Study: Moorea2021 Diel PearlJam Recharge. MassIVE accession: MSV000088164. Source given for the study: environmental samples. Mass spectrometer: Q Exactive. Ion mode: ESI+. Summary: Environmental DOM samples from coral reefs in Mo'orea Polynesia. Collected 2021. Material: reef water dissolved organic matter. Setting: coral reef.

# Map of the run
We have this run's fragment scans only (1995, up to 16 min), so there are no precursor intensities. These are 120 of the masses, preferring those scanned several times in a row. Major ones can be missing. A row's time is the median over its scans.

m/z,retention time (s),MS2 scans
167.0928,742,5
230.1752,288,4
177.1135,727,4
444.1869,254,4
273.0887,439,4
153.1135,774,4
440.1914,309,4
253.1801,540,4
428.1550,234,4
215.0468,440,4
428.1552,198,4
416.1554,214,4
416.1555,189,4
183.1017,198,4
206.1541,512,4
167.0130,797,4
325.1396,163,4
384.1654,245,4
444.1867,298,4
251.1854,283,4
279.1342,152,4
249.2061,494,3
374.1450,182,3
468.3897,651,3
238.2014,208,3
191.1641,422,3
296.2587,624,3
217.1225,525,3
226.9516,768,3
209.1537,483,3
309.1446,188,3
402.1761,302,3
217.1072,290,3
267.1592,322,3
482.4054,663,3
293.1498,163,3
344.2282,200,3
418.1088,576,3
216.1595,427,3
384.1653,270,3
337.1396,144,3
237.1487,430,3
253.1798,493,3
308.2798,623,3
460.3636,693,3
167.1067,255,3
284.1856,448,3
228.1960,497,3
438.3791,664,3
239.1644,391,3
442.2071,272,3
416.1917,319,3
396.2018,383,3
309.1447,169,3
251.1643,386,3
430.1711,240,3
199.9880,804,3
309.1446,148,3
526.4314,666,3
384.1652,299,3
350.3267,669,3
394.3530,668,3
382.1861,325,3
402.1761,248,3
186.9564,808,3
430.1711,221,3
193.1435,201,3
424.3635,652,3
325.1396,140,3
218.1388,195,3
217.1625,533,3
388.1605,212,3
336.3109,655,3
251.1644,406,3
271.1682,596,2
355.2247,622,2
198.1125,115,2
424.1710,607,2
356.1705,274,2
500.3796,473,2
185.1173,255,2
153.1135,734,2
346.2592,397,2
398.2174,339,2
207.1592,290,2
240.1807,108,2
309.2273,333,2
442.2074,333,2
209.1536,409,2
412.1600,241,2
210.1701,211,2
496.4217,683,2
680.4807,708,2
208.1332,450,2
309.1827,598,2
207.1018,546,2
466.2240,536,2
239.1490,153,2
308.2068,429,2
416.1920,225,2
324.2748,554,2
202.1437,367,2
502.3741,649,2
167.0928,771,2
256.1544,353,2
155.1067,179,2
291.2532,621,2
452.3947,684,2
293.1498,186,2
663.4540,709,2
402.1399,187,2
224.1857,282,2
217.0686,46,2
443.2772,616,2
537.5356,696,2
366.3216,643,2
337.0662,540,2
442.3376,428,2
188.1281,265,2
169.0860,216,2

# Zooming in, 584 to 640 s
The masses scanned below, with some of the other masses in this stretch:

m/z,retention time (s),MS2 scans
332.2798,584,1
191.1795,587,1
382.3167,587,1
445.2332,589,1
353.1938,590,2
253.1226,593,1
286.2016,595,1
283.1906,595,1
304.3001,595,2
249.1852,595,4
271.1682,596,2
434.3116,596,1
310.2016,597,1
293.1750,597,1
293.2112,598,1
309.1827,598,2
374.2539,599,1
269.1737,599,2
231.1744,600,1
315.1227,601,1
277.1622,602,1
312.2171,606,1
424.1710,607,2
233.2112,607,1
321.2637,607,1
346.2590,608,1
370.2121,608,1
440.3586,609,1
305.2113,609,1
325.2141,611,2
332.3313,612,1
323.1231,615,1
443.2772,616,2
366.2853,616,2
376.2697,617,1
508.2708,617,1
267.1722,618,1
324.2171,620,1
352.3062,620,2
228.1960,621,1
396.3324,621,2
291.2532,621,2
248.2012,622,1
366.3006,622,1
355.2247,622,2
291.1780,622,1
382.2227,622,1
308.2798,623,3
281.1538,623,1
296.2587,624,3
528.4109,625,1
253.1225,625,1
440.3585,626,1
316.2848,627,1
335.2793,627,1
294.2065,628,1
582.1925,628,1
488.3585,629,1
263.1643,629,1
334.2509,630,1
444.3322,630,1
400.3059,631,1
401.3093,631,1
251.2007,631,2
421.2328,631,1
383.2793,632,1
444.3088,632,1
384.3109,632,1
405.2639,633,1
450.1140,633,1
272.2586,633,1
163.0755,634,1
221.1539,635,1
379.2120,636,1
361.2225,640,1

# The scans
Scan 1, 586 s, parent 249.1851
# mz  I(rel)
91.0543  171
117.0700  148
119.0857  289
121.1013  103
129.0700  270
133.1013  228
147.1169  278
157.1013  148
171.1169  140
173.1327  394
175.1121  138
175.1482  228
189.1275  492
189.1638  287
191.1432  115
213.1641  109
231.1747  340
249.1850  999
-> The ion is C16H25O2+.
Assigned peaks: 249.1850: C16H25O2+ precursor; 231.1747: C16H23O+ (H2O lost); 213.1641: C16H21+ (2 H2O lost); 191.1432: C13H19O+ (C3H6O lost); 189.1638: C14H21+ (C2H4O2 lost); 189.1275: C13H17O+ (C3H8O lost); 175.1482: C13H19+ (C3H6O2 lost); 175.1121: C12H15O+ (C4H10O lost); 173.1327: C13H17+ (C3H8O2 lost); 171.1169: C13H15+; 147.1169: C11H15+; 133.1013: C10H13+; 129.0700: C10H9+; 121.1013: C9H13+; 119.0857: C9H11+; 117.0700: C9H9+; 91.0543: C7H7+

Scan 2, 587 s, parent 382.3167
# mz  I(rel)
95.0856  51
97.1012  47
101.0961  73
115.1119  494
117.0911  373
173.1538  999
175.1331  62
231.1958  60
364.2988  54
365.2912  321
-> Ion C19H44NO6+, likely [M+NH4]+ of C19H40O6; structure open. Class: Organooxygen compounds.
Possible structures for C19H40O6 [M+NH4]+ (probability): 5,8,11,14-tetramethyl-4,7,10,13,16-pentaoxaicosan-2-ol, CCCCOCC(C)OCC(C)OCC(C)OCC(C)OCC(C)O 47%; CCCCOC(C)COC(C)COC(C)COC(C)COC(C)CO 11%; CC(C)COC(C)COC(C)COC(C)COC(C)COC(C)CO 9%; other 33%
Assigned peaks: 365.2912: C19H41O6+ (NH3 lost); 175.1331: C9H19O3+; 173.1538: C10H21O2+; 117.0911: C6H13O2+; 115.1119: C7H15O+; 101.0961: C6H13O+; 97.1012: C7H13+; 95.0856: C7H11+

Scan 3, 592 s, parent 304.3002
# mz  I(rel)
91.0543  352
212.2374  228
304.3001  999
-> The ion is C21H38N+. Class: Benzene and substituted derivatives.
Assigned peaks: 304.3001: C21H38N+ precursor; 212.2374: C14H30N+ (C7H8 lost); 91.0543: C7H7+

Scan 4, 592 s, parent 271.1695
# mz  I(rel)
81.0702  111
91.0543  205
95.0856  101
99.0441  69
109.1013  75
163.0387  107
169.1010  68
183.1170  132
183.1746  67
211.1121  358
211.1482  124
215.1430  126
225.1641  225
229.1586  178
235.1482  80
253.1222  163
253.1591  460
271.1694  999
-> The ion is C18H23O2+.
Assigned peaks: 271.1694: C18H23O2+ precursor; 253.1591: C18H21O+ (H2O lost); 235.1482: C18H19+ (2 H2O lost); 229.1586: C16H21O+ (C2H2O lost); 225.1641: C17H21+ (CH2O2 lost); 215.1430: C15H19O+ (C3H4O lost); 211.1482: C16H19+ (C2H4O2 lost); 211.1121: C15H15O+ (C3H8O lost); 183.1170: C14H15+ (C4H8O2 lost); 169.1010: C13H13+; 109.1013: C8H13+; 99.0441: C5H7O2+; 95.0856: C7H11+; 91.0543: C7H7+; 81.0702: C6H9+

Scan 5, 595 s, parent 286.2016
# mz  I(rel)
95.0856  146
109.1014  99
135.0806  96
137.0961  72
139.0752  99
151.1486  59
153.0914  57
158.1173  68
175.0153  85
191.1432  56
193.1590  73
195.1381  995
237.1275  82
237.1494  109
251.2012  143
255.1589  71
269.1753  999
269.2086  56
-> The ion is C15H28NO4+.
Assigned peaks: 269.1753: C15H25O4+ (NH3 lost); 255.1589: C14H23O4+ (CH5N lost); 237.1494: C14H21O3+; 195.1381: C12H19O2+ (C3H9NO2 lost); 193.1590: C13H21O+ (C2H7NO3 lost); 191.1432: C13H19O+; 158.1173: C8H16NO2+; 153.0914: C9H13O2+; 151.1486: C11H19+; 139.0752: C8H11O2+; 137.0961: C9H13O+; 135.0806: C9H11O+; 109.1014: C8H13+; 95.0856: C7H11+

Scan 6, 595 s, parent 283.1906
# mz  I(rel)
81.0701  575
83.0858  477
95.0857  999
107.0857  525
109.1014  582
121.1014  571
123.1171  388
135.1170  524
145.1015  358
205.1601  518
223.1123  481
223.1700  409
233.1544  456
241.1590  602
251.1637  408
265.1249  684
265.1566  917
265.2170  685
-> The ion is C16H27O4+.
Assigned peaks: 251.1637: C15H23O3+ (CH4O lost); 233.1544: C15H21O2+; 223.1700: C14H23O2+ (C2H4O2 lost); 145.1015: C11H13+; 135.1170: C10H15+; 123.1171: C9H15+; 121.1014: C9H13+; 109.1014: C8H13+; 107.0857: C8H11+; 95.0857: C7H11+; 83.0858: C6H11+; 81.0701: C6H9+

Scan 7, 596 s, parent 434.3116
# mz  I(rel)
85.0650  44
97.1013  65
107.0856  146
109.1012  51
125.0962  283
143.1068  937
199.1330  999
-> Ion C22H44NO7+, likely [M+NH4]+ of C22H40O7; structure open.
Assigned peaks: 199.1330: C11H19O3+; 143.1068: C8H15O2+; 125.0962: C8H13O+; 109.1012: C8H13+; 107.0856: C8H11+; 97.1013: C7H13+; 85.0650: C5H9O+

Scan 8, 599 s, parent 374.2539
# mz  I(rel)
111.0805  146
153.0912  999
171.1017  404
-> The ion is C19H36NO6+.
Assigned peaks: 171.1017: C9H15O3+; 153.0912: C9H13O2+; 111.0805: C7H11O+

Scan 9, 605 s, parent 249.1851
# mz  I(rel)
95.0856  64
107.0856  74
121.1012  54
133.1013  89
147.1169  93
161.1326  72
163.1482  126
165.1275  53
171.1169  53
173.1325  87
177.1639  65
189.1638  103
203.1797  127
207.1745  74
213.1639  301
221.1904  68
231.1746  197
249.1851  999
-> The ion is C16H25O2+.
Assigned peaks: 249.1851: C16H25O2+ precursor; 231.1746: C16H23O+ (H2O lost); 221.1904: C15H25O+ (CO lost); 213.1639: C16H21+ (2 H2O lost); 207.1745: C14H23O+ (C2H2O lost); 203.1797: C15H23+ (CH2O2 lost); 189.1638: C14H21+ (C2H4O2 lost); 177.1639: C13H21+ (C3H4O2 lost); 173.1325: C13H17+ (C3H8O2 lost); 171.1169: C13H15+; 165.1275: C11H17O+ (C5H8O lost); 163.1482: C12H19+ (C4H6O2 lost); 161.1326: C12H17+ (C4H8O2 lost); 147.1169: C11H15+; 133.1013: C10H13+; 121.1012: C9H13+; 107.0856: C8H11+; 95.0856: C7H11+

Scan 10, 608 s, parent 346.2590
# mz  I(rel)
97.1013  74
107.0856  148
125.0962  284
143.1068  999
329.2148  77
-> Ion formula probably C18H36NO5+.
Assigned peaks: 143.1068: C8H15O2+; 125.0962: C8H13O+; 107.0856: C8H11+; 97.1013: C7H13+

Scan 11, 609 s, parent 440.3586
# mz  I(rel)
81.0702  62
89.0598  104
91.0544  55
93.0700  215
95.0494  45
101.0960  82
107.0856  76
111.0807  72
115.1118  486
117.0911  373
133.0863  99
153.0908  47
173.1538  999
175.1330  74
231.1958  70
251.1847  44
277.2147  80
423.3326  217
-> Ion C22H50NO7+, likely [M+NH4]+ of C22H46O7; structure open. Class: Organooxygen compounds.
Possible structures for C22H46O7 [M+NH4]+ (probability): CCCCOCC(C)OCC(C)OCC(C)OCC(C)OCC(C)OCC(C)O 24%; CCCCOC(C)COC(C)COC(C)COC(C)COC(C)COC(C)CO 7%; other 69%
Assigned peaks: 423.3326: C22H47O7+ (NH3 lost); 251.1847: C12H27O5+; 231.1958: C13H27O3+; 175.1330: C9H19O3+; 173.1538: C10H21O2+; 153.0908: C9H13O2+; 133.0863: C6H13O3+; 117.0911: C6H13O2+; 115.1118: C7H15O+; 111.0807: C7H11O+; 107.0856: C8H11+; 101.0960: C6H13O+; 95.0494: C6H7O+; 93.0700: C7H9+; 91.0544: C7H7+; 89.0598: C4H9O2+; 81.0702: C6H9+

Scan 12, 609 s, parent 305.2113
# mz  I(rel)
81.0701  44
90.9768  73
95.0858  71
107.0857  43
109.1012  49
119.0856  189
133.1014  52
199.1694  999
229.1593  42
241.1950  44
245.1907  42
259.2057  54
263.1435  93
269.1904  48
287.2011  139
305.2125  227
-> The ion is C19H29O3+.
Assigned peaks: 305.2125: C19H29O3+ precursor; 287.2011: C19H27O2+ (H2O lost); 269.1904: C19H25O+ (2 H2O lost); 259.2057: C18H27O+ (CH2O2 lost); 245.1907: C17H25O+ (C2H4O2 lost); 241.1950: C18H25+ (CH2O2 + H2O lost); 229.1593: C16H21O+ (C3H8O2 lost); 199.1694: C12H23O2+; 133.1014: C10H13+; 119.0856: C9H11+; 109.1012: C8H13+; 107.0857: C8H11+; 95.0858: C7H11+; 81.0701: C6H9+

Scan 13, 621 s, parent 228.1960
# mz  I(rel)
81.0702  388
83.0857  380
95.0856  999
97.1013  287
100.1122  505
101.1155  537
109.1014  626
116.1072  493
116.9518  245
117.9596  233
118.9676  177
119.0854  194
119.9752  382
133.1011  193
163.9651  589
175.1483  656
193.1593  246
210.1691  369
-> The ion is C13H26NO2+.
Assigned peaks: 193.1593: C13H21O+ (H2O + NH3 lost); 175.1483: C13H19+ (2 H2O + NH3 lost); 133.1011: C10H13+; 119.0854: C9H11+; 116.1072: C6H14NO+; 109.1014: C8H13+; 100.1122: C6H14N+; 97.1013: C7H13+; 95.0856: C7H11+; 83.0857: C6H11+; 81.0702: C6H9+

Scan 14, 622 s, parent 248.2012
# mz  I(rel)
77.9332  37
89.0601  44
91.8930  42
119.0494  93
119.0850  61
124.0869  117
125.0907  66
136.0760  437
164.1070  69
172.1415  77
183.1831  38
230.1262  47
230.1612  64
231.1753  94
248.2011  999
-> The ion is C16H26NO+.
Assigned peaks: 248.2011: C16H26NO+ precursor; 231.1753: C16H23O+ (NH3 lost); 164.1070: C10H14NO+ (C6H12 lost); 136.0760: C8H10NO+; 119.0850: C9H11+; 119.0494: C8H7O+

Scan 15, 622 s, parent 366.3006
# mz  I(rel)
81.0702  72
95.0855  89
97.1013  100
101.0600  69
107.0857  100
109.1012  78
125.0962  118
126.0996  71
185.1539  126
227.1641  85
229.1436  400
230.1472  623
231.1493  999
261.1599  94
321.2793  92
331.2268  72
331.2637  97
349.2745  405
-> Ion formula probably C22H40NO3+. Much of the strong signal is not assigned to this ion.

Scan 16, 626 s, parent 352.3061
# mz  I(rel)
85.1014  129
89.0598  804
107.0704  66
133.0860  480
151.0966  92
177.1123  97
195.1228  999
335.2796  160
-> Ion C18H42NO5+, likely [M+NH4]+ of C18H38O5; structure open. Class: Organooxygen compounds.
Possible structures for C18H38O5 [M+NH4]+ (probability): 2-[2-[2-(2-decoxyethoxy)ethoxy]ethoxy]ethanol, CCCCCCCCCCOCCOCCOCCOCCO 37%; 2-[2-[2-[2-(8-methylnonoxy)ethoxy]ethoxy]ethoxy]ethanol, CC(C)CCCCCCCOCCOCCOCCOCCO 5%; other 58%
Assigned peaks: 335.2796: C18H39O5+ (NH3 lost); 195.1228: C8H19O5+; 151.0966: C6H15O4+; 107.0704: C4H11O3+; 85.1014: C6H13+

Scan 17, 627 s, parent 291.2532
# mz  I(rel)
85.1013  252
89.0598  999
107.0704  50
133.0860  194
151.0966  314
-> The ion is C16H35O4+. Class: Organooxygen compounds.
Assigned peaks: 151.0966: C6H15O4+; 107.0704: C4H11O3+; 85.1013: C6H13+

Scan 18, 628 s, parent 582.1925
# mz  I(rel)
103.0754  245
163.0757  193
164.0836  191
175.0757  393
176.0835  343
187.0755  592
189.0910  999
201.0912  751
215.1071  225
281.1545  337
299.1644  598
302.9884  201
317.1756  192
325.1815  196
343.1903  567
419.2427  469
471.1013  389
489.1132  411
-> Small ions: 103.0754 C5H11O2+. Tentative formulas, best first: C25H32N3O13+, score 0.12. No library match.

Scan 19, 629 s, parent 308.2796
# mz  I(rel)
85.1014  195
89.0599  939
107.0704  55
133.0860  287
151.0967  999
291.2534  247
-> [M+NH4]+ of C16H34O4; a weak lead is 2-[2-(2-decoxyethoxy)ethoxy]ethanol, CCCCCCCCCCOCCOCCOCCO or something close to it. Class: Organooxygen compounds.
Assigned peaks: 291.2534: C16H35O4+ (NH3 lost); 151.0967: C6H15O4+; 107.0704: C4H11O3+; 85.1014: C6H13+

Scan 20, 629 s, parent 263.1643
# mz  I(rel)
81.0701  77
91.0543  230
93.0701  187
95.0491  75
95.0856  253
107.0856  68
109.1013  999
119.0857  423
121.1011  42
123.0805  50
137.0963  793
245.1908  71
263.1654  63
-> The ion is C16H23O3+.
Assigned peaks: 263.1654: C16H23O3+ precursor; 137.0963: C9H13O+; 123.0805: C8H11O+; 121.1011: C9H13+; 119.0857: C9H11+; 109.1013: C8H13+; 107.0856: C8H11+; 95.0856: C7H11+; 95.0491: C6H7O+; 93.0701: C7H9+; 91.0543: C7H7+; 81.0701: C6H9+

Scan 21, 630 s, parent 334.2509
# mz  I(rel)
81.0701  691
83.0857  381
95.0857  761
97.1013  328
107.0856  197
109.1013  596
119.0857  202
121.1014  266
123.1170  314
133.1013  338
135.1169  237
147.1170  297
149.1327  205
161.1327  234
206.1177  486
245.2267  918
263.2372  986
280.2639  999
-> Small ions: 161.1327 C12H17+, 149.1327 C11H17+, 147.1170 C11H15+, 135.1169 C10H15+, 133.1013 C10H13+, 123.1170 C9H15+, 121.1014 C9H13+, 119.0857 C9H11+, 109.1013 C8H13+, 107.0856 C8H11+, 97.1013 C7H13+, 95.0857 C7H11+, 83.0857 C6H11+, 81.0701 C6H9+. No formula scored well. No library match.

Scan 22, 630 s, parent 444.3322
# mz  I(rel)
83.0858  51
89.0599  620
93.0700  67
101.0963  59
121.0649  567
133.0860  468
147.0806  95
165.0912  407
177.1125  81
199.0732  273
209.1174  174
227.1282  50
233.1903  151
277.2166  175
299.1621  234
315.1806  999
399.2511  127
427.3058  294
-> [M+NH4]+ of C24H42O6; a weak lead is CC(C)(C)CC(C)(C)c1ccc(OCCOCCOCCOCCOCCO)cc1 or something close to it. Class: Benzene and substituted derivatives.
Possible structures for C24H42O6 [M+NH4]+ (probability): CC(C)(C)CC(C)(C)c1ccc(OCCOCCOCCOCCOCCO)cc1 35%; other 65%
Assigned peaks: 427.3058: C24H43O6+ (NH3 lost); 315.1806: C16H27O6+; 233.1903: C16H25O+; 227.1282: C12H19O4+; 209.1174: C12H17O3+; 165.0912: C10H13O2+; 147.0806: C10H11O+; 121.0649: C8H9O+; 101.0963: C6H13O+; 93.0700: C7H9+; 83.0858: C6H11+

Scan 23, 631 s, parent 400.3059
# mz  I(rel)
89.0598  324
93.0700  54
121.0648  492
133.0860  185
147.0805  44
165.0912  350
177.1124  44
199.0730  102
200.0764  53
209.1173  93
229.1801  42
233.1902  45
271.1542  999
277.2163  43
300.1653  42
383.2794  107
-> [M+NH4]+ of C22H38O5; a weak lead is Triton X-45(n=4), CC(C)(C)CC(C)(C)c1ccc(OCCOCCOCCOCCO)cc1 or something close to it.
Possible structures for C22H38O5 [M+NH4]+ (probability): Triton X-45(n=4), CC(C)(C)CC(C)(C)c1ccc(OCCOCCOCCOCCO)cc1 35%; other 65%
Assigned peaks: 383.2794: C22H39O5+ (NH3 lost); 271.1542: C14H23O5+; 229.1801: C13H25O3+; 209.1173: C12H17O3+; 165.0912: C10H13O2+; 147.0805: C10H11O+; 121.0648: C8H9O+; 93.0700: C7H9+

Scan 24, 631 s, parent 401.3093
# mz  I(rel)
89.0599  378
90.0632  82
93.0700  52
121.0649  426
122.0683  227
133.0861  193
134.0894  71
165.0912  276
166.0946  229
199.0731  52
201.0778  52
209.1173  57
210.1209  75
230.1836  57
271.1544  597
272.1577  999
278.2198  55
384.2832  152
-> Ion C22H42NO5+, likely [M+NH4]+ of C22H38O5; structure open. What was isolated is the M+1 isotope of that ion.

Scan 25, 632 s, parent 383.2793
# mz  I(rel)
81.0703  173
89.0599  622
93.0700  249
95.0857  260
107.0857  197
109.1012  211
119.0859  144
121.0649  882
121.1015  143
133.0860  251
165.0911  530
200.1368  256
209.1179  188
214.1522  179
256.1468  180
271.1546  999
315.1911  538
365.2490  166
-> Elutes with scan 23, and together they fit one molecule, C22H38O5, as [M+NH4]+ there and [M+H]+ here. That would make the ion C22H39O5+.
Possible structures for C22H38O5 [M+H]+ (probability): misoprostol, CCCCC(C)(O)CC=CC1C(O)CC(=O)C1CCCCCCC(=O)OC 13%; other 87%
Assigned peaks: 271.1546: C14H23O5+; 209.1179: C12H17O3+; 165.0911: C10H13O2+; 121.1015: C9H13+; 121.0649: C8H9O+; 119.0859: C9H11+; 109.1012: C8H13+; 107.0857: C8H11+; 95.0857: C7H11+; 93.0700: C7H9+; 81.0703: C6H9+

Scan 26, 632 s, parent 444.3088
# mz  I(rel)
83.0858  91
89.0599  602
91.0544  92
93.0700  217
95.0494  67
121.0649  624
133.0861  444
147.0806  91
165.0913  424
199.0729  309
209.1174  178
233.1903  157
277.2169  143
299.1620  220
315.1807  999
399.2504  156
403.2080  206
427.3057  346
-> Ion formula probably C20H47NO7P+. A better scan would help confirm this.
Assigned peaks: 399.2504: C18H40O7P+ (C2H7N lost); 299.1620: C12H28O6P+; 277.2169: C18H29O2+; 233.1903: C16H25O+; 209.1174: C12H17O3+; 199.0729: C6H16O5P+; 165.0913: C10H13O2+; 147.0806: C10H11O+; 133.0861: C6H13O3+; 121.0649: C8H9O+; 95.0494: C6H7O+; 93.0700: C7H9+; 91.0544: C7H7+; 89.0599: C4H9O2+; 83.0858: C6H11+

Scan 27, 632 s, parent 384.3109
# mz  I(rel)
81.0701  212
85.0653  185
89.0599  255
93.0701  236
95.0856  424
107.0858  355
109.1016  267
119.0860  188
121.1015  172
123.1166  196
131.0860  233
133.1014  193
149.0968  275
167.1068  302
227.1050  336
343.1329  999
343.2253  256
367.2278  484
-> Ion formula probably C22H42NO4+.
Assigned peaks: 167.1068: C10H15O2+; 149.0968: C10H13O+; 133.1014: C10H13+; 131.0860: C10H11+; 123.1166: C9H15+; 121.1015: C9H13+; 119.0860: C9H11+; 109.1016: C8H13+; 107.0858: C8H11+; 95.0856: C7H11+; 93.0701: C7H9+; 85.0653: C5H9O+; 81.0701: C6H9+

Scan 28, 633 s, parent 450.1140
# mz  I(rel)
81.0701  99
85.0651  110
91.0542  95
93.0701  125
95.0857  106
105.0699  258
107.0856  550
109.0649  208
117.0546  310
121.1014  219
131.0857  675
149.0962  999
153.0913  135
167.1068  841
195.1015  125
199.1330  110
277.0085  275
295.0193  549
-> Small ions: 167.1068 C10H15O2+, 153.0913 C9H13O2+, 149.0962 C10H13O+, 131.0857 C10H11+, 121.1014 C9H13+, 117.0546 C5H9O3+, 109.0649 C7H9O+, 107.0856 C8H11+, 105.0699 C8H9+, 95.0857 C7H11+, 93.0701 C7H9+, 91.0542 C7H7+, 85.0651 C5H9O+, 81.0701 C6H9+. Tentative formulas, best first: C15H26NNaO11P+, score 0.17. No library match.

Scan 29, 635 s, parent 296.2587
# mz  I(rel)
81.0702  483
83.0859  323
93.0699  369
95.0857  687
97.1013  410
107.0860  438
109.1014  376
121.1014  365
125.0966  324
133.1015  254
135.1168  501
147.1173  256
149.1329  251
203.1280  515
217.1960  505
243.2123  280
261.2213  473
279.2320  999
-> The ion is C18H34NO2+.
Assigned peaks: 279.2320: C18H31O2+ (NH3 lost); 261.2213: C18H29O+ (H2O + NH3 lost); 217.1960: C16H25+; 149.1329: C11H17+; 147.1173: C11H15+; 135.1168: C10H15+; 133.1015: C10H13+; 125.0966: C8H13O+; 121.1014: C9H13+; 109.1014: C8H13+; 107.0860: C8H11+; 97.1013: C7H13+; 95.0857: C7H11+; 93.0699: C7H9+; 83.0859: C6H11+; 81.0702: C6H9+

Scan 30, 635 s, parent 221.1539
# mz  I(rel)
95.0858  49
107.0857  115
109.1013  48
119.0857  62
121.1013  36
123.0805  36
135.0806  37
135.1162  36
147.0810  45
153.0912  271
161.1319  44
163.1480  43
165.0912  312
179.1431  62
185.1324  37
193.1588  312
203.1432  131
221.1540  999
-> Ion C14H21O2+, likely [M+H]+ of C14H20O2; structure open.
Assigned peaks: 221.1540: C14H21O2+ precursor; 203.1432: C14H19O+ (H2O lost); 193.1588: C13H21O+ (CO lost); 185.1324: C14H17+ (2 H2O lost); 179.1431: C12H19O+ (C2H2O lost); 165.0912: C10H13O2+ (C4H8 lost); 163.1480: C12H19+ (C2H2O2 lost); 161.1319: C12H17+ (C2H4O2 lost); 153.0912: C9H13O2+ (C5H8 lost); 147.0810: C10H11O+ (C4H10O lost); 135.1162: C10H15+ (C4H6O2 lost); 135.0806: C9H11O+ (C5H10O lost); 123.0805: C8H11O+ (C6H10O lost); 121.1013: C9H13+; 119.0857: C9H11+; 109.1013: C8H13+; 107.0857: C8H11+; 95.0858: C7H11+

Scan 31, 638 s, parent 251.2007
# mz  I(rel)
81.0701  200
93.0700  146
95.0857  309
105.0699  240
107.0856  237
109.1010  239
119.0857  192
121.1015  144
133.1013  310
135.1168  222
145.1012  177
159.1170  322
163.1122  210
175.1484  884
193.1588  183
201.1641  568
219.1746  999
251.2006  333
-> The ion is C16H27O2+.
Assigned peaks: 251.2006: C16H27O2+ precursor; 219.1746: C15H23O+ (CH4O lost); 201.1641: C15H21+; 193.1588: C13H21O+ (C3H6O lost); 175.1484: C13H19+ (C3H8O2 lost); 163.1122: C11H15O+ (C5H12O lost); 135.1168: C10H15+; 133.1013: C10H13+; 121.1015: C9H13+; 119.0857: C9H11+; 109.1010: C8H13+; 107.0856: C8H11+; 105.0699: C8H9+; 95.0857: C7H11+; 93.0700: C7H9+; 81.0701: C6H9+

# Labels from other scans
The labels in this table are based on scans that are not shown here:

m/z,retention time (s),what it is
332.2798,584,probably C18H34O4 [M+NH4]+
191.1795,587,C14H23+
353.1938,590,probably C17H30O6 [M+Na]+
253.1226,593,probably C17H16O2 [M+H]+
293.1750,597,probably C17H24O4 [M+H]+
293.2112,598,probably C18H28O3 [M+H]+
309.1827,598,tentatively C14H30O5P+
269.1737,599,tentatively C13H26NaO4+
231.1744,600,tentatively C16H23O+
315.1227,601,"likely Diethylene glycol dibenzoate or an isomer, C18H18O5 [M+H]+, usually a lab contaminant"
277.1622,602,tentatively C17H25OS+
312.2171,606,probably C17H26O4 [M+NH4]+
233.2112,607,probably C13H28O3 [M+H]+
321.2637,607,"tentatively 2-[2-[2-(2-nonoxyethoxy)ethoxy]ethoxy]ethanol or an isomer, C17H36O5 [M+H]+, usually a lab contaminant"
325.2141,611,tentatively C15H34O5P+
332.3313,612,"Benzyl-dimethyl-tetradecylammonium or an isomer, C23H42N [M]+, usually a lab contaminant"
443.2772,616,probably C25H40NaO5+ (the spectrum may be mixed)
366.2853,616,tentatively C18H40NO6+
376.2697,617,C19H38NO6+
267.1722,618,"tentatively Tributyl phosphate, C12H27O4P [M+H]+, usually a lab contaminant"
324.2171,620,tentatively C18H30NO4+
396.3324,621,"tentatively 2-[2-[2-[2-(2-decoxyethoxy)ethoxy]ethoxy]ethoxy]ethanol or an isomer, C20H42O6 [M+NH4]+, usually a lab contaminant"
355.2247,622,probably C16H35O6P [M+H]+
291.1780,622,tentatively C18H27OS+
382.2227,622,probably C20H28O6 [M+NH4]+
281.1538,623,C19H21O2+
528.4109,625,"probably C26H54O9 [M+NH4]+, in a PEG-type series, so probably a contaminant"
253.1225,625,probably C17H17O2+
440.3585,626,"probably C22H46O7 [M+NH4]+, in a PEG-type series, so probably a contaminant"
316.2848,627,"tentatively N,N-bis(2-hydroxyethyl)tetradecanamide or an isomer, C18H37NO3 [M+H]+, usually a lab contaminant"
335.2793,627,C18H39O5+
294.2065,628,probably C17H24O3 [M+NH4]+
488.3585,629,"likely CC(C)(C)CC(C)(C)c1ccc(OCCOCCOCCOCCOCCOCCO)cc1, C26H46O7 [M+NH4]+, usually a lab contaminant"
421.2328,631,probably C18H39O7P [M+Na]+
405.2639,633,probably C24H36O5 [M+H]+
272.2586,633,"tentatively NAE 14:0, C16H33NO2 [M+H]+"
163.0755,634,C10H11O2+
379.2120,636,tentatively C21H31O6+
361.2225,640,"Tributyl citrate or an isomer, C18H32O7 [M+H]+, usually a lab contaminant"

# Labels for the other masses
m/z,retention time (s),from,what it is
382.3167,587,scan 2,probably C19H40O6 [M+NH4]+
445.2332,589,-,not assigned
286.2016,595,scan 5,C15H28NO4+
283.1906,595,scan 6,C16H27O4+
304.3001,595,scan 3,C21H38N+
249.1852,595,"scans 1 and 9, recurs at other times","C16H25O2+ (perhaps background, or a peak's tail)"
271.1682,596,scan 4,C18H23O2+
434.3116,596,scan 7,probably C22H40O7 [M+NH4]+
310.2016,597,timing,probably [M+NH4]+ of the molecule that gives 293.1750 (C17H24O4)
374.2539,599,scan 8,C19H36NO6+
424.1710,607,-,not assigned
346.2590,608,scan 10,tentatively C18H36NO5+
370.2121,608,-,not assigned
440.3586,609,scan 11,"probably C22H46O7 [M+NH4]+, in a PEG-type series, so probably a contaminant"
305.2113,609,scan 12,C19H29O3+
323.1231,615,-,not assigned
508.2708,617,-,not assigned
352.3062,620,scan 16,"probably C18H38O5 [M+NH4]+, in a PEG-type series, so probably a contaminant"
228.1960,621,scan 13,C13H26NO2+
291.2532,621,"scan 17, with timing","probably [M+H]+ of the molecule that gives 308.2798 (tentatively 2-[2-(2-decoxyethoxy)ethoxy]ethanol or an isomer), usually a lab contaminant"
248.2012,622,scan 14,C16H26NO+
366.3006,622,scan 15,tentatively C22H40NO3+ (the spectrum may be mixed)
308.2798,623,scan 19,"tentatively 2-[2-(2-decoxyethoxy)ethoxy]ethanol or an isomer, C16H34O4 [M+NH4]+, usually a lab contaminant"
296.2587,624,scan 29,C18H34NO2+
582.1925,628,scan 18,not assigned
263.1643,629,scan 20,C16H23O3+
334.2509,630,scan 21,not assigned
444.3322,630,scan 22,"tentatively CC(C)(C)CC(C)(C)c1ccc(OCCOCCOCCOCCOCCO)cc1 or an isomer, C24H42O6 [M+NH4]+, usually a lab contaminant"
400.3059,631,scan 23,"tentatively Triton X-45(n=4) or an isomer, C22H38O5 [M+NH4]+, usually a lab contaminant"
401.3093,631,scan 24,perhaps an isotope peak of C22H42NO5+
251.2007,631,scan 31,C16H27O2+
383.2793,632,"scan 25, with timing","probably [M+H]+ of the molecule that gives 400.3059 (tentatively Triton X-45(n=4) or an isomer), usually a lab contaminant"
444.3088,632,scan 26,tentatively C20H47NO7P+
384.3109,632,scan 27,tentatively C22H42NO4+
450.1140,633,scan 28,not assigned
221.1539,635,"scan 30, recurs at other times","probably C14H20O2 [M+H]+ (perhaps background, or a peak's tail)"

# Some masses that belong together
- At 597 s, 2 masses probably come from one molecule, C17H24O4: 293.1750 [M+H]+ and 310.2016 [M+NH4]+.
- At 623 s, 2 masses probably come from one molecule, tentatively 2-[2-(2-decoxyethoxy)ethoxy]ethanol or an isomer (C16H34O4), usually a lab contaminant: 308.2798 [M+NH4]+ and 291.2532 [M+H]+.
- At 631 s, 2 masses probably come from one molecule, tentatively Triton X-45(n=4) or an isomer (C22H38O5), usually a lab contaminant: 400.3059 [M+NH4]+ and 383.2793 [M+H]+.